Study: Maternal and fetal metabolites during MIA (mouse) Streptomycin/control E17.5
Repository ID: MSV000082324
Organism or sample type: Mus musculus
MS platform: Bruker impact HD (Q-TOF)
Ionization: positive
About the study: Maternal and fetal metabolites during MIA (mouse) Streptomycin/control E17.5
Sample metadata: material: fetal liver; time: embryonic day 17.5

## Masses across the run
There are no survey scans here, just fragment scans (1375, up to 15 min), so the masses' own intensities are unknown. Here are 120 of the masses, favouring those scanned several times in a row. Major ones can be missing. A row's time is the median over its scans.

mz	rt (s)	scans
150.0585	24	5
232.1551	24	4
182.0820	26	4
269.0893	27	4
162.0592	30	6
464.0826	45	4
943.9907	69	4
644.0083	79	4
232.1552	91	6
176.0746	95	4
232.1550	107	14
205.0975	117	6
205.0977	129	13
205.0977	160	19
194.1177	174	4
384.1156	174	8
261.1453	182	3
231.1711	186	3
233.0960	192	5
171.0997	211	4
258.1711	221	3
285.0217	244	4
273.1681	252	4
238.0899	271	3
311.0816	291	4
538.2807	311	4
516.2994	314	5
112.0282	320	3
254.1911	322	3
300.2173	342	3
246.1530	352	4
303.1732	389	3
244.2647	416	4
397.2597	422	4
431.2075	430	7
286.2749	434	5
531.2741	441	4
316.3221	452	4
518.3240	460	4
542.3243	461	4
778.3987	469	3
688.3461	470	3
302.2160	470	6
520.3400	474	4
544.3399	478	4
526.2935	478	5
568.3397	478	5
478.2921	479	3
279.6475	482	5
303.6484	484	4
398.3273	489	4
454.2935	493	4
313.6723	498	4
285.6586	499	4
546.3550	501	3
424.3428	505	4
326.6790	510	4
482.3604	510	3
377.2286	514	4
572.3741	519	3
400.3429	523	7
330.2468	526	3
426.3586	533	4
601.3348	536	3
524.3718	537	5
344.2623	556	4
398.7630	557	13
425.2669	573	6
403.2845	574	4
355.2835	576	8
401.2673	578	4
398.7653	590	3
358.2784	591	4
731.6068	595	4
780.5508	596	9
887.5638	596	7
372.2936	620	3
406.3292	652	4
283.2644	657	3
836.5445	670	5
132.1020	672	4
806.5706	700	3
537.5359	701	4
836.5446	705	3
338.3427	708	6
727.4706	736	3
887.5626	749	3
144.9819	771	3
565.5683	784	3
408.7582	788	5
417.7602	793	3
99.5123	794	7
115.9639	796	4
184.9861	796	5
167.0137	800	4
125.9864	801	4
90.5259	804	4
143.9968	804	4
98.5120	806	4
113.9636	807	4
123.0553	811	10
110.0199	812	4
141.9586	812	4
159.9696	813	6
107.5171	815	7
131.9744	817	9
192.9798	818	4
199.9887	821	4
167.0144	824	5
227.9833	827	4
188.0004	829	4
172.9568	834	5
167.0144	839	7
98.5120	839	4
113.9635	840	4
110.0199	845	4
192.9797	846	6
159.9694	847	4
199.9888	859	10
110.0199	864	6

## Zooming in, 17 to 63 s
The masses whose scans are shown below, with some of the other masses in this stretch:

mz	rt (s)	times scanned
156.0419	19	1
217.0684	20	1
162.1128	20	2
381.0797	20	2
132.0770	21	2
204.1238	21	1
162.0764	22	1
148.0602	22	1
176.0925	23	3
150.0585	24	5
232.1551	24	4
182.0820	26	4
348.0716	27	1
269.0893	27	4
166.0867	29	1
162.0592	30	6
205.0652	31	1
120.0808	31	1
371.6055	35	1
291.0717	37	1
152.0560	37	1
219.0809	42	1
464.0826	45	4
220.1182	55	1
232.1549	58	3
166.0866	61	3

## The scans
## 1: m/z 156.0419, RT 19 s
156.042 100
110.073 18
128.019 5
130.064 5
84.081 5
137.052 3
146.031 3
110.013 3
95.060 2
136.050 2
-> Best ion formula, uncertain: C5H11KNO2+. Another ion of the same compound would help confirm this.

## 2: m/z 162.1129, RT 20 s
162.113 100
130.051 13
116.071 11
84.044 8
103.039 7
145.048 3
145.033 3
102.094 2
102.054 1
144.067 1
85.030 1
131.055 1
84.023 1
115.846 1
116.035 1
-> Ion formula C7H16NO3+; adduct and structure open.
Peak assignments:
162.113: C7H16NO3+ (precursor)
116.071: C5H10NO2+ (loss of C2H6O)
103.039: C4H7O3+ (loss of C3H9N)
102.054: C4H8NO2+ (loss of C3H8O)
85.030: C4H5O2+
84.044: C4H6NO+

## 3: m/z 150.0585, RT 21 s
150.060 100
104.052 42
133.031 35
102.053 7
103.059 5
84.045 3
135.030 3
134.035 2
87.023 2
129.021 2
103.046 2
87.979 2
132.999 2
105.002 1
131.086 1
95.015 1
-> Likely Methionine, CSCCC(N)C(=O)O (C5H11NO2S, [M+H]+). Likely class: Carboxylic acids and derivatives.
Peak assignments:
150.060: C5H12NO2S+ (precursor)
133.031: C5H9O2S+ (loss of NH3)
104.052: C4H10NS+ (loss of CH2O2)
84.045: C4H6NO+
Structure candidates for C5H11NO2S [M+H]+, most likely first:
Methionine, CSCCC(N)C(=O)O, p=90%
other, p=10%

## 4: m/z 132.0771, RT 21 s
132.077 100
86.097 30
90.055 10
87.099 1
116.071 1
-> Ion formula C4H10N3O2+; adduct and structure open.

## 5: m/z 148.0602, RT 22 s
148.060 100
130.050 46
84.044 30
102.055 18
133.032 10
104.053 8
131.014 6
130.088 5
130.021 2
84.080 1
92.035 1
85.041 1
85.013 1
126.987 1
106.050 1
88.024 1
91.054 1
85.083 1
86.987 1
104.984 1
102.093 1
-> [M+H]+ of C5H9NO4: glutamic acid, NC(CCC(=O)O)C(=O)O. Likely class: Carboxylic acids and derivatives.
Peak assignments:
148.060: C5H10NO4+ (precursor)
130.050: C5H8NO3+ (loss of H2O)
102.055: C4H8NO2+ (loss of CH2O2)
84.044: C4H6NO+ (loss of CH2O2 + H2O)
Structure candidates for C5H9NO4 [M+H]+, most likely first:
glutamic acid, NC(CCC(=O)O)C(=O)O, p=93%
other, p=7%

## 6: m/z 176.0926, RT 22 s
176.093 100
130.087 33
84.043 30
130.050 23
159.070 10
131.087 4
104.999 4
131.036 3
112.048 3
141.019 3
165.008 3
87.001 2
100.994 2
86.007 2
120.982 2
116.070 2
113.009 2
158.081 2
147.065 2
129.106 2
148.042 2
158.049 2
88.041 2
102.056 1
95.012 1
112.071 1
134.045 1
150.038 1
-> Ion C7H14NO4+, likely [M+H]+ of C7H13NO4; structure open. Likely class: Carboxylic acids and derivatives. A better scan would help confirm this.
Peak assignments:
176.093: C7H14NO4+ (precursor)
158.081: C7H12NO3+ (loss of H2O)
147.065: C6H11O4+ (loss of CH3N)
134.045: C4H8NO4+ (loss of C3H6)
130.087: C6H12NO2+ (loss of CH2O2)
130.050: C5H8NO3+ (loss of C2H6O)
116.070: C5H10NO2+ (loss of C2H4O2)
95.012: C5H3O2+
84.043: C4H6NO+ (loss of C3H8O3)
Structure candidates for C7H13NO4 [M+H]+, most likely first:
Poly(gamma-ethyl L-glutamate), CCOC(=O)CCC(N)C(=O)O, p=48%
other, p=52%

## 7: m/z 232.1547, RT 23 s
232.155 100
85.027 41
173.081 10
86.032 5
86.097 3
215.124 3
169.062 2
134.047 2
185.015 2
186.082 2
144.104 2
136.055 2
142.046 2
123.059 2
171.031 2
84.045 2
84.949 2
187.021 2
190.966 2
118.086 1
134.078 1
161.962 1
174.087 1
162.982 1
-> Ion formula C11H22NO4+; adduct and structure open. Likely class: Fatty Acyls. A better scan would help confirm this.
Peak assignments:
232.155: C11H22NO4+ (precursor)
173.081: C8H13O4+ (loss of C3H9N)
86.097: C5H12N+
85.027: C4H5O2+

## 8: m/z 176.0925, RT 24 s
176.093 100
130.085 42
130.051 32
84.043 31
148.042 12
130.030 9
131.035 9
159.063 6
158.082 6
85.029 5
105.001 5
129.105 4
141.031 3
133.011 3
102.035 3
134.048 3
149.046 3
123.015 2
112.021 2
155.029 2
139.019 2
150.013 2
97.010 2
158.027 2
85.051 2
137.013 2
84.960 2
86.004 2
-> Tentatively Poly(gamma-ethyl L-glutamate), CCOC(=O)CCC(N)C(=O)O (C7H13NO4, [M+H]+). Likely class: Carboxylic acids and derivatives.
Peak assignments:
176.093: C7H14NO4+ (precursor)
158.082: C7H12NO3+ (loss of H2O)
131.035: C5H7O4+ (loss of C2H7N)
130.085: C6H12NO2+ (loss of CH2O2)
130.051: C5H8NO3+ (loss of C2H6O)
85.029: C4H5O2+ (loss of C3H9NO2)
84.043: C4H6NO+ (loss of C3H8O3)
Structure candidates for C7H13NO4 [M+H]+, most likely first:
Poly(gamma-ethyl L-glutamate), CCOC(=O)CCC(N)C(=O)O, p=51%
other, p=49%

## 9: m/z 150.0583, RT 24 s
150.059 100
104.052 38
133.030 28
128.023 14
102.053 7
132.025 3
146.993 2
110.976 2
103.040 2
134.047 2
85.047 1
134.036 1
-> Likely Methionine, CSCCC(N)C(=O)O (C5H11NO2S, [M+H]+). Likely class: Carboxylic acids and derivatives. A better scan would help confirm this.
Peak assignments:
150.059: C5H12NO2S+ (precursor)
133.030: C5H9O2S+ (loss of NH3)
104.052: C4H10NS+ (loss of CH2O2)
Structure candidates for C5H11NO2S [M+H]+, most likely first:
Methionine, CSCCC(N)C(=O)O, p=81%
other, p=19%

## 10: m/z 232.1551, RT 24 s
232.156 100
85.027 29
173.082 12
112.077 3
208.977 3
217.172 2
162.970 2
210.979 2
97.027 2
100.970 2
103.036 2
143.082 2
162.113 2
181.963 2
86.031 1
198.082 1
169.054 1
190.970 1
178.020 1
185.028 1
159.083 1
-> Ion formula C11H22NO4+; adduct and structure open.
Peak assignments:
232.156: C11H22NO4+ (precursor)
173.082: C8H13O4+ (loss of C3H9N)
162.113: C7H16NO3+ (loss of C4H6O)
112.077: C6H10NO+
97.027: C5H5O2+
85.027: C4H5O2+

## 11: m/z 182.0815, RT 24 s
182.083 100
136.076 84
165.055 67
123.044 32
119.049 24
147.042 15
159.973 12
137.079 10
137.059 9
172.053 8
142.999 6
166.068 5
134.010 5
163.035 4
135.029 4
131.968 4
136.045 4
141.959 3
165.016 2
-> Level 2: Tyrosine | C9H11NO3 | [M+H]+ | NC(Cc1ccc(O)cc1)C(=O)O. (Organic acids and derivatives / Carboxylic acids and derivatives).
Peak assignments:
182.083: C9H12NO3+ (precursor)
165.055: C9H9O3+ (loss of NH3)
136.076: C8H10NO+ (loss of CH2O2)
123.044: C7H7O2+ (loss of C2H5NO)
119.049: C8H7O+ (loss of CH5NO2)

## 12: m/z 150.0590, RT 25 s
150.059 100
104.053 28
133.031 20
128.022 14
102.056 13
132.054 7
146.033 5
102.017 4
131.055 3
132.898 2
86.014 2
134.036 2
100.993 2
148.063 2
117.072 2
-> Likely Methionine, CSCCC(N)C(=O)O (C5H11NO2S, [M+H]+). Likely class: Carboxylic acids and derivatives. A better scan would help confirm this.
Peak assignments:
150.059: C5H12NO2S+ (precursor)
133.031: C5H9O2S+ (loss of NH3)
104.053: C4H10NS+ (loss of CH2O2)
102.056: C4H8NO2+ (loss of CH4S)
Structure candidates for C5H11NO2S [M+H]+, most likely first:
Methionine, CSCCC(N)C(=O)O, p=82%
other, p=18%

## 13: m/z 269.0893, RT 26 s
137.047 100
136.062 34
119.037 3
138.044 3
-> [M+H]+ of C10H12N4O5: Inosine, O=c1nc[nH]c2c1ncn2C1OC(CO)C(O)C1O. Likely class: Purine nucleosides.
Structure candidates for C10H12N4O5 [M+H]+, most likely first:
Inosine, O=c1nc[nH]c2c1ncn2C1OC(CO)C(O)C1O, p=90%
other, p=10%

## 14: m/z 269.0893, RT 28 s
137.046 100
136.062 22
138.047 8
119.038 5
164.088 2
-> [M+H]+ of C10H12N4O5: Inosine, O=c1nc[nH]c2c1ncn2C1OC(CO)C(O)C1O. Likely class: Purine nucleosides.
Peak assignments:
137.046: C5H5N4O+ from *n1cnc2c(=O)nc[nH]c21
136.062: C4H10NO4+
Structure candidates for C10H12N4O5 [M+H]+, most likely first:
Inosine, O=c1nc[nH]c2c1ncn2C1OC(CO)C(O)C1O, p=91%
other, p=9%

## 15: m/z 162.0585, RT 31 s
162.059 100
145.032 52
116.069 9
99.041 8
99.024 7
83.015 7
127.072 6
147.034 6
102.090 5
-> Ion C6H12NO2S+, likely [M+H]+ of C6H11NO2S; structure open.
Peak assignments:
162.059: C6H12NO2S+ (precursor)
145.032: C6H9O2S+ (loss of NH3)
102.090: C5H12NO+ (loss of COS)
Structure candidates for C6H11NO2S [M+H]+, most likely first:
S-allyl-L-cysteine, C=CCSCC(N)C(=O)O, p=35%
S-1-Propenyl-cysteine, CC=CSCC(N)C(=O)O, p=6%
other, p=59%

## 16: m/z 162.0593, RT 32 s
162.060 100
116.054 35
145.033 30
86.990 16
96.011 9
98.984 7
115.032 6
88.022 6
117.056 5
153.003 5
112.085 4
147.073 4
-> Ion C6H12NO2S+, likely [M+H]+ of C6H11NO2S; structure open.
Peak assignments:
162.060: C6H12NO2S+ (precursor)
145.033: C6H9O2S+ (loss of NH3)
116.054: C5H10NS+ (loss of CH2O2)
96.011: CH6NO2S+ (loss of C5H6)
88.022: C3H6NS+ (loss of C3H6O2)
86.990: C3H3OS+ (loss of C3H9NO)
Structure candidates for C6H11NO2S [M+H]+, most likely first:
NC1(C(=O)O)CCSCC1, p=20%
S-1-Propenyl-cysteine, CC=CSCC(N)C(=O)O, p=6%
CC1(C)NC(C(=O)O)CS1, p=6%
allyl cysteine, C=CCNC(CS)C(=O)O, p=5%
other, p=63%

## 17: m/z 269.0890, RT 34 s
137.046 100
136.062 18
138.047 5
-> [M+H]+ of C10H12N4O5: Inosine, O=c1nc[nH]c2c1ncn2C1OC(CO)C(O)C1O. Likely class: Purine nucleosides.
Peak assignments:
137.046: C5H5N4O+ from *n1cnc2c(=O)nc[nH]c21
Structure candidates for C10H12N4O5 [M+H]+, most likely first:
Inosine, O=c1nc[nH]c2c1ncn2C1OC(CO)C(O)C1O, p=91%
other, p=9%

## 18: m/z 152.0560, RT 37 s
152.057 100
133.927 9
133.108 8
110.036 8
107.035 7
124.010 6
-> Best ion formula, uncertain: C5H6N5O+.

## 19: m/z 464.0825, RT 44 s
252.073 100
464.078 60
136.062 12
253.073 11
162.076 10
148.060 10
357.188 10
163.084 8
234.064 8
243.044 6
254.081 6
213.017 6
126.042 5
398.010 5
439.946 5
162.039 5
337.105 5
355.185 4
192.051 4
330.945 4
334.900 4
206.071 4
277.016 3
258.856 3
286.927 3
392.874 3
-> [M+H]+ of C14H18N5O11P. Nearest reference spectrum 2-[[9-[(2S,3S,4R,5R)-3,4-dihydroxy-5-(phosphonooxymethyl)oxolan-2-yl]purin-6-yl]amino]butanedioic acid, O(CC1OC(n2cnc3c(NC(CC(=O)O)C(=O)O)ncnc32)C(O)C1O)P(=O)(O)O; the fit is partial, so an isomer is as likely. Compound class: Nucleosides, nucleotides, and analogues > Purine nucleotides.
Peak assignments:
464.078: C14H19N5O11P+ (precursor)
206.071: C13H8N3+
162.076: C6H12NO4+

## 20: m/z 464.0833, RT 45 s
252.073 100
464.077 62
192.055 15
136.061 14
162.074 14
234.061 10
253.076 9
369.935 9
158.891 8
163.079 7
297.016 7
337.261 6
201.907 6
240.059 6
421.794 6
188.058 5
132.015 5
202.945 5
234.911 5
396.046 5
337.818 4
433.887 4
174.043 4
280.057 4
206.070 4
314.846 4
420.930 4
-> Formula C14H18N5O11P, ion [M+H]+. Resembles 2-[[9-[(2S,3S,4R,5R)-3,4-dihydroxy-5-(phosphonooxymethyl)oxolan-2-yl]purin-6-yl]amino]butanedioic acid (O=C(O)CC(Nc1ncnc2c1ncn2C1OC(COP(=O)(O)O)C(O)C1O)C(=O)O) but not peak for peak; possibly an isomer. Belongs to Nucleosides, nucleotides, and analogues > Purine nucleotides.

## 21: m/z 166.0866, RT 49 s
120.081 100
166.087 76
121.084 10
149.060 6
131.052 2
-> [M+H]+ of C9H11NO2: Phenylalanine, NC(Cc1ccccc1)C(=O)O. Likely class: Carboxylic acids and derivatives.
Peak assignments:
166.087: C9H12NO2+ (precursor)
149.060: C9H9O2+ (loss of NH3)
120.081: C8H10N+ phenylalanine immonium
Structure candidates for C9H11NO2 [M+H]+, most likely first:
Phenylalanine, NC(Cc1ccccc1)C(=O)O, p=93%
other, p=7%

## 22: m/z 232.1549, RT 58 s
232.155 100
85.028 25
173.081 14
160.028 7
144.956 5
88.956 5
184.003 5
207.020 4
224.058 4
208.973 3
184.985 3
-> Ion formula C11H22NO4+; adduct and structure open.
Peak assignments:
232.155: C11H22NO4+ (precursor)
173.081: C8H13O4+ (loss of C3H9N)
85.028: C4H5O2+

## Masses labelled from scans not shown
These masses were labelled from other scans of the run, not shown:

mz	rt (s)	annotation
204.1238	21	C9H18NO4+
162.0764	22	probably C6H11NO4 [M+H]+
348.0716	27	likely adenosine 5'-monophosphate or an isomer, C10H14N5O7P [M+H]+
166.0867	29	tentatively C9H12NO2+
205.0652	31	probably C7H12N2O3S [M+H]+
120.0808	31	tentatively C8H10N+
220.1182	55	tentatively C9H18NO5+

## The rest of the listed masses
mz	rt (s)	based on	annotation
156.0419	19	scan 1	tentatively C5H11KNO2+
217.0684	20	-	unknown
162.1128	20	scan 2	C7H16NO3+
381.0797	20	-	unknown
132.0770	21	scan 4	probably C4H10N3O2+
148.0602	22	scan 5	glutamic acid, C5H9NO4 [M+H]+
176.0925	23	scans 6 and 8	tentatively Poly(gamma-ethyl L-glutamate), C7H13NO4 [M+H]+
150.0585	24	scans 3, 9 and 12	likely Methionine, C5H11NO2S [M+H]+
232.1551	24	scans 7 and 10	probably C11H22NO4+
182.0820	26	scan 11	putatively Tyrosine, C9H11NO3 [M+H]+
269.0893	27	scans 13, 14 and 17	Inosine, C10H12N4O5 [M+H]+
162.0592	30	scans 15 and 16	probably C6H11NO2S [M+H]+
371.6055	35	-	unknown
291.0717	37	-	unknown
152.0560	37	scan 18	tentatively C5H6N5O+
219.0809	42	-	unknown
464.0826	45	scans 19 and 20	tentatively 2-[[9-[(2S,3S,4R,5R)-3,4-dihydroxy-5-(phosphonooxymethyl)oxolan-2-yl]purin-6-yl]amino]butanedioic acid or an isomer, C14H18N5O11P [M+H]+
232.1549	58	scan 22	C11H22NO4+
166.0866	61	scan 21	Phenylalanine, C9H11NO2 [M+H]+